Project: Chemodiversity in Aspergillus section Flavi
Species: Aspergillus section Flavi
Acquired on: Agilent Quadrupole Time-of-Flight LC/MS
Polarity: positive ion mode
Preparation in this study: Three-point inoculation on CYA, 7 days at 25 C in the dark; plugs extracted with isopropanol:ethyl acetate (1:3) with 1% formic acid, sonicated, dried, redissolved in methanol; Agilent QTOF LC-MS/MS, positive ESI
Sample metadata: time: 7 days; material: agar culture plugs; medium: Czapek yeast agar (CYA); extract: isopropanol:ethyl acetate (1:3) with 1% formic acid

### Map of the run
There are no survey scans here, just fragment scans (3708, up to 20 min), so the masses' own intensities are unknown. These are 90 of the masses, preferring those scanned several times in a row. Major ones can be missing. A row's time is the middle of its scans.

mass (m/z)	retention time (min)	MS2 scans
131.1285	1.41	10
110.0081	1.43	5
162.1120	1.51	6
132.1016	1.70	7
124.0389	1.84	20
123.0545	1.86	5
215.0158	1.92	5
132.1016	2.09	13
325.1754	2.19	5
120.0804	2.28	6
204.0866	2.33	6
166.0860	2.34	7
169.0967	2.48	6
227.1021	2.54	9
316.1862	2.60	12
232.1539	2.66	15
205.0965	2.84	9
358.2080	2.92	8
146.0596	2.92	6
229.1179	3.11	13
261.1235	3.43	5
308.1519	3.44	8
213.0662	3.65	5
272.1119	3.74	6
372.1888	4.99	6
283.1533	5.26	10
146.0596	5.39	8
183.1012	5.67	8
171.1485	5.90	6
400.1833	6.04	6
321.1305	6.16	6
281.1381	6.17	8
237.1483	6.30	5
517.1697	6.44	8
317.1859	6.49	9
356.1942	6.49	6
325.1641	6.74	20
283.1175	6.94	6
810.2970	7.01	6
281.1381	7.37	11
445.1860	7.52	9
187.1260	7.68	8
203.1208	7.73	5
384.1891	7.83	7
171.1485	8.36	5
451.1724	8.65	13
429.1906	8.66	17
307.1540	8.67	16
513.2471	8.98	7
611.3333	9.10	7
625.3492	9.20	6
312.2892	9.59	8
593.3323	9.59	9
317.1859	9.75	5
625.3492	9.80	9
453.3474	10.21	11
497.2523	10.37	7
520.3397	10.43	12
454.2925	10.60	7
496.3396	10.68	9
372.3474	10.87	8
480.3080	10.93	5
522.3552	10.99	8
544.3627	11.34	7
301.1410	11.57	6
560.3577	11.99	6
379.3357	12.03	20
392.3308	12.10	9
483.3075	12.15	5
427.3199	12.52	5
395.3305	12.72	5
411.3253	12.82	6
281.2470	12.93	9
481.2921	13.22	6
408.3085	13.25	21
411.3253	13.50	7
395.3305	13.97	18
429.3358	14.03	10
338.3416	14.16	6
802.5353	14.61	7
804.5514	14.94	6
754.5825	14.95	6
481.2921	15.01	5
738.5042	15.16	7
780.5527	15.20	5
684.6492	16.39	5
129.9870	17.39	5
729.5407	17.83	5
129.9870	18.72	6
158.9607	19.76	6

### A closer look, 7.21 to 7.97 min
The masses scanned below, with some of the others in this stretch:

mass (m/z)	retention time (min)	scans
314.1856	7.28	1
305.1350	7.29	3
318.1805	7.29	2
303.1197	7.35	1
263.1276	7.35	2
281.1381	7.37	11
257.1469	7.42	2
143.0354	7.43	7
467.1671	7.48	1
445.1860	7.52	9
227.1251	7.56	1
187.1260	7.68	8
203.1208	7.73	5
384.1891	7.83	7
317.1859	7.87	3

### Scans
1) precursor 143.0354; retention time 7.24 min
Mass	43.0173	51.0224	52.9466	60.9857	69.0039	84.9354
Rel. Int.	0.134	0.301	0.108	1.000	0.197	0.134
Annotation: Low-mass fragments fit 51.0224 C4H3+.

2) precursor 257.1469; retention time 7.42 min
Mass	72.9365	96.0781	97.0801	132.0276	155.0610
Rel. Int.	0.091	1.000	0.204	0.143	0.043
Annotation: Composition C10H22N2NaO4+; not identified further. This scan alone may not settle the call. Confidence 0.92.
Peak assignments: 96.0781: C4H11NNa+
Candidates for C5H11NO2 [2M+Na]+, with the chance of each: VALINE, CC(C)C(N)C(=O)O, p=0.13 | Diethylcarbamic acid, CCN(CC)C(=O)O, p=0.03 | other, p=0.84

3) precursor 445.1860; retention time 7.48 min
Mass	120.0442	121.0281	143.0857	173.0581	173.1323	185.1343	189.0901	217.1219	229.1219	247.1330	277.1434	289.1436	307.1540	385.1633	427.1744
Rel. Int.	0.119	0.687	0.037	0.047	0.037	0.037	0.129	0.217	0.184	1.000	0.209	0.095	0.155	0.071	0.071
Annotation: Ion C24H29O8+, likely [M+H]+ of C24H28O8; structure open. Confidence 0.77.
Peak assignments: 427.1744: C24H27O7+ (H2O lost) | 385.1633: C22H25O6+ (C2H4O2 lost) | 307.1540: C17H23O5+ | 289.1436: C17H21O4+ | 277.1434: C16H21O4+ | 247.1330: C15H19O3+ | 229.1219: C15H17O2+ | 217.1219: C14H17O2+ | 189.0901: C12H13O2+ | 121.0281: C7H5O2+
Candidates for C24H28O8 [M+H]+, with the chance of each: 14-Deacetyl astellolide B, CC(=O)OCC12CCCC(C)(CO)C1C(OC(=O)c1ccc(O)cc1)CC1=C2COC1=O, p=0.28 | Astellolide G, CC(=O)OCC1(C)CCCC2(CO)C3=C(CC(OC(=O)c4ccc(O)cc4)C12)C(=O)OC3, p=0.22 | other, p=0.50

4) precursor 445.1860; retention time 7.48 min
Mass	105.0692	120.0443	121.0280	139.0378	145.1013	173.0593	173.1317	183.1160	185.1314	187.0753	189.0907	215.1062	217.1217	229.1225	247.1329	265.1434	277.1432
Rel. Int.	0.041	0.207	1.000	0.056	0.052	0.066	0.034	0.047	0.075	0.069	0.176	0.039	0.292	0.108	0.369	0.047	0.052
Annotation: Ion C24H29O8+, likely [M+H]+ of C24H28O8; structure open. Confidence 0.76.
Peak assignments: 277.1432: C16H21O4+ | 265.1434: C15H21O4+ | 247.1329: C15H19O3+ | 229.1225: C15H17O2+ | 217.1217: C14H17O2+ | 189.0907: C12H13O2+ | 187.0753: C12H11O2+ | 185.1314: C14H17+ | 183.1160: C14H15+ | 173.0593: C11H9O2+ | 145.1013: C11H13+ | 139.0378: C7H7O3+ | 121.0280: C7H5O2+ | 105.0692: C8H9+
Candidates for C24H28O8 [M+H]+, with the chance of each: 14-Deacetyl astellolide B, CC(=O)OCC12CCCC(C)(CO)C1C(OC(=O)c1ccc(O)cc1)CC1=C2COC1=O, p=0.28 | Astellolide G, CC(=O)OCC1(C)CCCC2(CO)C3=C(CC(OC(=O)c4ccc(O)cc4)C12)C(=O)OC3, p=0.22 | other, p=0.50

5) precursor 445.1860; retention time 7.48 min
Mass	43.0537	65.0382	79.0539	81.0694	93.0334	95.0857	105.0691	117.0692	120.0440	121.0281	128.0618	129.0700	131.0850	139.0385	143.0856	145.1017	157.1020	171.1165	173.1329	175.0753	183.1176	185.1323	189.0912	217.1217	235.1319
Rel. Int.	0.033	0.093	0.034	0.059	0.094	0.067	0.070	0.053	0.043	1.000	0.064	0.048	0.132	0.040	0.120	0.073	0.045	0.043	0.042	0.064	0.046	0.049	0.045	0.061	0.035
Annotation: Ion C24H29O8+, likely [M+H]+ of C24H28O8; structure open. This scan alone may not settle the call. Confidence 0.72.
Peak assignments: 217.1217: C14H17O2+ | 189.0912: C12H13O2+ | 185.1323: C14H17+ | 175.0753: C11H11O2+ | 173.1329: C13H17+ | 171.1165: C13H15+ | 145.1017: C11H13+ | 143.0856: C11H11+ | 131.0850: C10H11+ | 129.0700: C10H9+ | 121.0281: C7H5O2+ | 117.0692: C9H9+ | 105.0691: C8H9+ | 95.0857: C7H11+ | 93.0334: C6H5O+ | 81.0694: C6H9+ | 65.0382: C5H5+
Candidates for C24H28O8 [M+H]+, with the chance of each: 14-Deacetyl astellolide B, CC(=O)OCC12CCCC(C)(CO)C1C(OC(=O)c1ccc(O)cc1)CC1=C2COC1=O, p=0.20 | Astellolide G, CC(=O)OCC1(C)CCCC2(CO)C3=C(CC(OC(=O)c4ccc(O)cc4)C12)C(=O)OC3, p=0.16 | other, p=0.64

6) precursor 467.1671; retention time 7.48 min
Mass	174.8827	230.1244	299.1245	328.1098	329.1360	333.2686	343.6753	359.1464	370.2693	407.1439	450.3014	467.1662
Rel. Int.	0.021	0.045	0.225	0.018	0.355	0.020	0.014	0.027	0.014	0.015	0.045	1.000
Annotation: Elutes with scan 3, and together they fit one molecule, C24H28O8, as [M+H]+ there and [M+Na]+ here. The ion is then C24H28NaO8+.
Peak assignments: 467.1662: C24H28NaO8+ (precursor) | 407.1439: C22H24NaO6+ (C2H4O2 lost) | 299.1245: C16H20NaO4+

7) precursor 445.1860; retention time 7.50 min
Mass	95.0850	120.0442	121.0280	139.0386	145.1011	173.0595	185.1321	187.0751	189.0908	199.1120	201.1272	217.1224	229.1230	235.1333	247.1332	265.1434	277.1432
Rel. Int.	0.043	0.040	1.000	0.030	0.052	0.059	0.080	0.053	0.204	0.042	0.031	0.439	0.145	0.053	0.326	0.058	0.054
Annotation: Ion C24H29O8+, likely [M+H]+ of C24H28O8; structure open. Confidence 0.76.
Peak assignments: 277.1432: C16H21O4+ | 265.1434: C15H21O4+ | 247.1332: C15H19O3+ | 235.1333: C14H19O3+ | 229.1230: C15H17O2+ | 217.1224: C14H17O2+ | 199.1120: C14H15O+ | 189.0908: C12H13O2+ | 187.0751: C12H11O2+ | 185.1321: C14H17+ | 173.0595: C11H9O2+ | 145.1011: C11H13+ | 121.0280: C7H5O2+ | 95.0850: C7H11+
Candidates for C24H28O8 [M+H]+, with the chance of each: 14-Deacetyl astellolide B, CC(=O)OCC12CCCC(C)(CO)C1C(OC(=O)c1ccc(O)cc1)CC1=C2COC1=O, p=0.28 | Astellolide G, CC(=O)OCC1(C)CCCC2(CO)C3=C(CC(OC(=O)c4ccc(O)cc4)C12)C(=O)OC3, p=0.22 | other, p=0.50

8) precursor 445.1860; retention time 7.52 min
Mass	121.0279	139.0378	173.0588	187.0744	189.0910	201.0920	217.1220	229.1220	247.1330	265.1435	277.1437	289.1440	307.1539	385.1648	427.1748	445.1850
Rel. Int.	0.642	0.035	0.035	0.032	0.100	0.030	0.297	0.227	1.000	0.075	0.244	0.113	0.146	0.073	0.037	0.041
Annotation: Ion C24H29O8+, likely [M+H]+ of C24H28O8; structure open. Confidence 0.76.
Peak assignments: 445.1850: C24H29O8+ (precursor) | 385.1648: C22H25O6+ (C2H4O2 lost) | 307.1539: C17H23O5+ | 289.1440: C17H21O4+ | 277.1437: C16H21O4+ | 265.1435: C15H21O4+ | 247.1330: C15H19O3+ | 229.1220: C15H17O2+ | 217.1220: C14H17O2+ | 189.0910: C12H13O2+ | 121.0279: C7H5O2+
Candidates for C24H28O8 [M+H]+, with the chance of each: 14-Deacetyl astellolide B, CC(=O)OCC12CCCC(C)(CO)C1C(OC(=O)c1ccc(O)cc1)CC1=C2COC1=O, p=0.28 | Astellolide G, CC(=O)OCC1(C)CCCC2(CO)C3=C(CC(OC(=O)c4ccc(O)cc4)C12)C(=O)OC3, p=0.22 | other, p=0.50

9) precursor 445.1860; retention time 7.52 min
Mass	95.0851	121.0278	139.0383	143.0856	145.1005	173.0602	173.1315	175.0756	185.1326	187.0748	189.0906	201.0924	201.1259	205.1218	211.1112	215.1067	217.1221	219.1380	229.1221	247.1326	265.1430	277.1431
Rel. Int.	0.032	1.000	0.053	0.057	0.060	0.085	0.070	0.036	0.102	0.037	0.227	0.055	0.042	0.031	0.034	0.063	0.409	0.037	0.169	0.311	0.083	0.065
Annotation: Ion C24H29O8+, likely [M+H]+ of C24H28O8; structure open. Confidence 0.75.
Peak assignments: 277.1431: C16H21O4+ | 265.1430: C15H21O4+ | 247.1326: C15H19O3+ | 229.1221: C15H17O2+ | 217.1221: C14H17O2+ | 215.1067: C14H15O2+ | 201.1259: C14H17O+ | 189.0906: C12H13O2+ | 185.1326: C14H17+ | 173.1315: C13H17+ | 173.0602: C11H9O2+ | 145.1005: C11H13+ | 143.0856: C11H11+ | 139.0383: C7H7O3+ | 121.0278: C7H5O2+
Candidates for C24H28O8 [M+H]+, with the chance of each: 14-Deacetyl astellolide B, CC(=O)OCC12CCCC(C)(CO)C1C(OC(=O)c1ccc(O)cc1)CC1=C2COC1=O, p=0.28 | Astellolide G, CC(=O)OCC1(C)CCCC2(CO)C3=C(CC(OC(=O)c4ccc(O)cc4)C12)C(=O)OC3, p=0.22 | other, p=0.50

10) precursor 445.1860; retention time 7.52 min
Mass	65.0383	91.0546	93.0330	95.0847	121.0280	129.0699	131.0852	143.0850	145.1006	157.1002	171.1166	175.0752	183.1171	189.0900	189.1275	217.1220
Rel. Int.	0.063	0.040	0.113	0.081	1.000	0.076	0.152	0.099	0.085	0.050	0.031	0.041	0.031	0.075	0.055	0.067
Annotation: Ion C24H29O8+, likely [M+H]+ of C24H28O8; structure open. This scan alone may not settle the call. Confidence 0.72.
Peak assignments: 217.1220: C14H17O2+ | 189.1275: C13H17O+ | 189.0900: C12H13O2+ | 175.0752: C11H11O2+ | 157.1002: C12H13+ | 145.1006: C11H13+ | 143.0850: C11H11+ | 131.0852: C10H11+ | 129.0699: C10H9+ | 121.0280: C7H5O2+ | 95.0847: C7H11+ | 93.0330: C6H5O+ | 65.0383: C5H5+
Candidates for C24H28O8 [M+H]+, with the chance of each: 14-Deacetyl astellolide B, CC(=O)OCC12CCCC(C)(CO)C1C(OC(=O)c1ccc(O)cc1)CC1=C2COC1=O, p=0.20 | Astellolide G, CC(=O)OCC1(C)CCCC2(CO)C3=C(CC(OC(=O)c4ccc(O)cc4)C12)C(=O)OC3, p=0.16 | other, p=0.64

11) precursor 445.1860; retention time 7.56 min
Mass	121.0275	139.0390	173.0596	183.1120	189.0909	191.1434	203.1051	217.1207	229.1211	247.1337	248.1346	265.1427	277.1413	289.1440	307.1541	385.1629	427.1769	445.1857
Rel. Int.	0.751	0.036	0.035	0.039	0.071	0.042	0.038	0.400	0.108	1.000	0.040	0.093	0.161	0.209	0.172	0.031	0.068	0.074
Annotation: Ion C24H29O8+, likely [M+H]+ of C24H28O8; structure open. Confidence 0.76.
Peak assignments: 445.1857: C24H29O8+ (precursor) | 307.1541: C17H23O5+ | 289.1440: C17H21O4+ | 277.1413: C16H21O4+ | 265.1427: C15H21O4+ | 247.1337: C15H19O3+ | 229.1211: C15H17O2+ | 217.1207: C14H17O2+ | 191.1434: C13H19O+ | 189.0909: C12H13O2+ | 121.0275: C7H5O2+
Candidates for C24H28O8 [M+H]+, with the chance of each: 14-Deacetyl astellolide B, CC(=O)OCC12CCCC(C)(CO)C1C(OC(=O)c1ccc(O)cc1)CC1=C2COC1=O, p=0.28 | Astellolide G, CC(=O)OCC1(C)CCCC2(CO)C3=C(CC(OC(=O)c4ccc(O)cc4)C12)C(=O)OC3, p=0.22 | other, p=0.50

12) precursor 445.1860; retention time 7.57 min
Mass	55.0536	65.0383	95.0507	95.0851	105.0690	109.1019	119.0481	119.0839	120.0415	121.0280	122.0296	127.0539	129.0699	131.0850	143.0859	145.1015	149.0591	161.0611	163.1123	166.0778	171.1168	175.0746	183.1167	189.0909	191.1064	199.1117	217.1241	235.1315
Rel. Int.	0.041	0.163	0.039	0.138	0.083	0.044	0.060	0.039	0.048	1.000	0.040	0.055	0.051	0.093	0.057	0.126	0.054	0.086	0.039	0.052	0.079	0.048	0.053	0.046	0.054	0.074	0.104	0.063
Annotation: Ion C24H29O8+, likely [M+H]+ of C24H28O8; structure open. This scan alone may not settle the call. Confidence 0.72.
Peak assignments: 235.1315: C14H19O3+ | 199.1117: C14H15O+ | 191.1064: C12H15O2+ | 189.0909: C12H13O2+ | 183.1167: C14H15+ | 175.0746: C11H11O2+ | 171.1168: C13H15+ | 149.0591: C9H9O2+ | 145.1015: C11H13+ | 143.0859: C11H11+ | 131.0850: C10H11+ | 129.0699: C10H9+ | 127.0539: C10H7+ | 121.0280: C7H5O2+ | 119.0481: C8H7O+ | 105.0690: C8H9+ | 95.0851: C7H11+ | 65.0383: C5H5+ | 55.0536: C4H7+
Candidates for C24H28O8 [M+H]+, with the chance of each: 14-Deacetyl astellolide B, CC(=O)OCC12CCCC(C)(CO)C1C(OC(=O)c1ccc(O)cc1)CC1=C2COC1=O, p=0.20 | Astellolide G, CC(=O)OCC1(C)CCCC2(CO)C3=C(CC(OC(=O)c4ccc(O)cc4)C12)C(=O)OC3, p=0.16 | other, p=0.64

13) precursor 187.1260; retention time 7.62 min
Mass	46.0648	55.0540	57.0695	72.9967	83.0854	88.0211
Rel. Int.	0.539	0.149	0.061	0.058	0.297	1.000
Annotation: Likely 3-cyclohexyl-1,1-dimethylthiourea, CN(C)C(=S)NC1CCCCC1 (C9H18N2S, [M+H]+). Confidence 0.79.
Peak assignments: 88.0211: C3H6NS+ (C6H13N lost) | 83.0854: C6H11+ | 57.0695: C4H9+ | 55.0540: C4H7+ | 46.0648: C2H8N+
Candidates for C9H18N2S [M+H]+, with the chance of each: 3-cyclohexyl-1,1-dimethylthiourea, CN(C)C(=S)NC1CCCCC1, p=0.79 | other, p=0.21

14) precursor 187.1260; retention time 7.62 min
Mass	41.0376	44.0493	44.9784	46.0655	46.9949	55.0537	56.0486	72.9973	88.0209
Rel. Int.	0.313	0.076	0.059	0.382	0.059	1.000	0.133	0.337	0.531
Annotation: Ion C9H19N2S+, likely [M+H]+ of C9H18N2S; structure open. Confidence 0.94.
Peak assignments: 88.0209: C3H6NS+ (C6H13N lost) | 56.0486: C3H6N+ | 55.0537: C4H7+ | 46.9949: CH3S+ | 46.0655: C2H8N+ | 44.9784: CHS+ | 44.0493: C2H6N+ | 41.0376: C3H5+
Candidates for C9H18N2S [M+H]+, with the chance of each: 3-cyclohexyl-1,1-dimethylthiourea, CN(C)C(=S)NC1CCCCC1, p=0.24 | other, p=0.76

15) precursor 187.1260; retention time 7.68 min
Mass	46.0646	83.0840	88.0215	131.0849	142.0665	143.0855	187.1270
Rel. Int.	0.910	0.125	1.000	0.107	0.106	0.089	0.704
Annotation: Likely 3-cyclohexyl-1,1-dimethylthiourea, CN(C)C(=S)NC1CCCCC1 (C9H18N2S, [M+H]+). Confidence 0.78.
Peak assignments: 187.1270: C9H19N2S+ (precursor) | 88.0215: C3H6NS+ (C6H13N lost) | 46.0646: C2H8N+
Candidates for C9H18N2S [M+H]+, with the chance of each: 3-cyclohexyl-1,1-dimethylthiourea, CN(C)C(=S)NC1CCCCC1, p=0.78 | other, p=0.22

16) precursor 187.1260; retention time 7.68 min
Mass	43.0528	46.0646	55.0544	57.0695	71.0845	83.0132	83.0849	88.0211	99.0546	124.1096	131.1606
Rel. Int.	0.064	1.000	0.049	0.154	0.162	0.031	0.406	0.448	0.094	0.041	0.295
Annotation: Likely 3-cyclohexyl-1,1-dimethylthiourea, CN(C)C(=S)NC1CCCCC1 (C9H18N2S, [M+H]+). Confidence 0.76.
Peak assignments: 88.0211: C3H6NS+ (C6H13N lost) | 83.0849: C6H11+ | 71.0845: C5H11+ | 57.0695: C4H9+ | 55.0544: C4H7+ | 46.0646: C2H8N+
Candidates for C9H18N2S [M+H]+, with the chance of each: 3-cyclohexyl-1,1-dimethylthiourea, CN(C)C(=S)NC1CCCCC1, p=0.76 | other, p=0.24

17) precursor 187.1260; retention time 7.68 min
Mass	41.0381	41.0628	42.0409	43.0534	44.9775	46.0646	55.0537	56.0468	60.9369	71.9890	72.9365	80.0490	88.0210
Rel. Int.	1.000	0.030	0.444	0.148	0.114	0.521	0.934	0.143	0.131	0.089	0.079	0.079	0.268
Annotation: Ion C9H19N2S+, likely [M+H]+ of C9H18N2S; structure open. Confidence 0.87.
Peak assignments: 88.0210: C3H6NS+ (C6H13N lost) | 80.0490: C5H6N+ | 55.0537: C4H7+ | 46.0646: C2H8N+ | 43.0534: C3H7+ | 41.0381: C3H5+
Candidates for C9H18N2S [M+H]+, with the chance of each: 3-cyclohexyl-1,1-dimethylthiourea, CN(C)C(=S)NC1CCCCC1, p=0.23 | other, p=0.77

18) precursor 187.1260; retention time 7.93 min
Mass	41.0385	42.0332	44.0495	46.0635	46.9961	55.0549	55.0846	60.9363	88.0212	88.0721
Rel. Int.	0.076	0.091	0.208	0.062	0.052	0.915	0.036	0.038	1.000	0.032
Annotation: Ion C9H19N2S+, likely [M+H]+ of C9H18N2S; structure open. Confidence 0.92.
Peak assignments: 88.0212: C3H6NS+ (C6H13N lost) | 55.0549: C4H7+ | 44.0495: C2H6N+ | 42.0332: C2H4N+ | 41.0385: C3H5+
Candidates for C9H18N2S [M+H]+, with the chance of each: 3-cyclohexyl-1,1-dimethylthiourea, CN(C)C(=S)NC1CCCCC1, p=0.24 | other, p=0.76

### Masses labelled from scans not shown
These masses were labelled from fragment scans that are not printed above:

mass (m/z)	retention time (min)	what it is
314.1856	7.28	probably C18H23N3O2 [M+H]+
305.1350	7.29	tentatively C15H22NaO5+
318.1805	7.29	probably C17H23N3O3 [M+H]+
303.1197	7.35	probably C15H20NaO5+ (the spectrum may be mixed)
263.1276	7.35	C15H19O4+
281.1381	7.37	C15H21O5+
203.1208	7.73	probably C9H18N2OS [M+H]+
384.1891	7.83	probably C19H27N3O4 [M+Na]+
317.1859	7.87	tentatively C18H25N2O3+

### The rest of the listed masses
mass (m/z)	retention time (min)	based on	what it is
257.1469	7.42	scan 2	probably C10H22N2NaO4+
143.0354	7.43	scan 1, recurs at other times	no label (perhaps background, or a peak's tail)
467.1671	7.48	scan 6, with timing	probably [M+Na]+ of the molecule that gives 445.1860 (C24H28O8)
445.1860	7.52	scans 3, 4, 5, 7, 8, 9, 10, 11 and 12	probably C24H28O8 [M+H]+
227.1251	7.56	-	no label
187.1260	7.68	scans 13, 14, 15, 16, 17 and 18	likely 3-cyclohexyl-1,1-dimethylthiourea, C9H18N2S [M+H]+

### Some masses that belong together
- At 7.52 min, 2 masses probably come from one molecule, C24H28O8: 445.1860 [M+H]+ and 467.1671 [M+Na]+.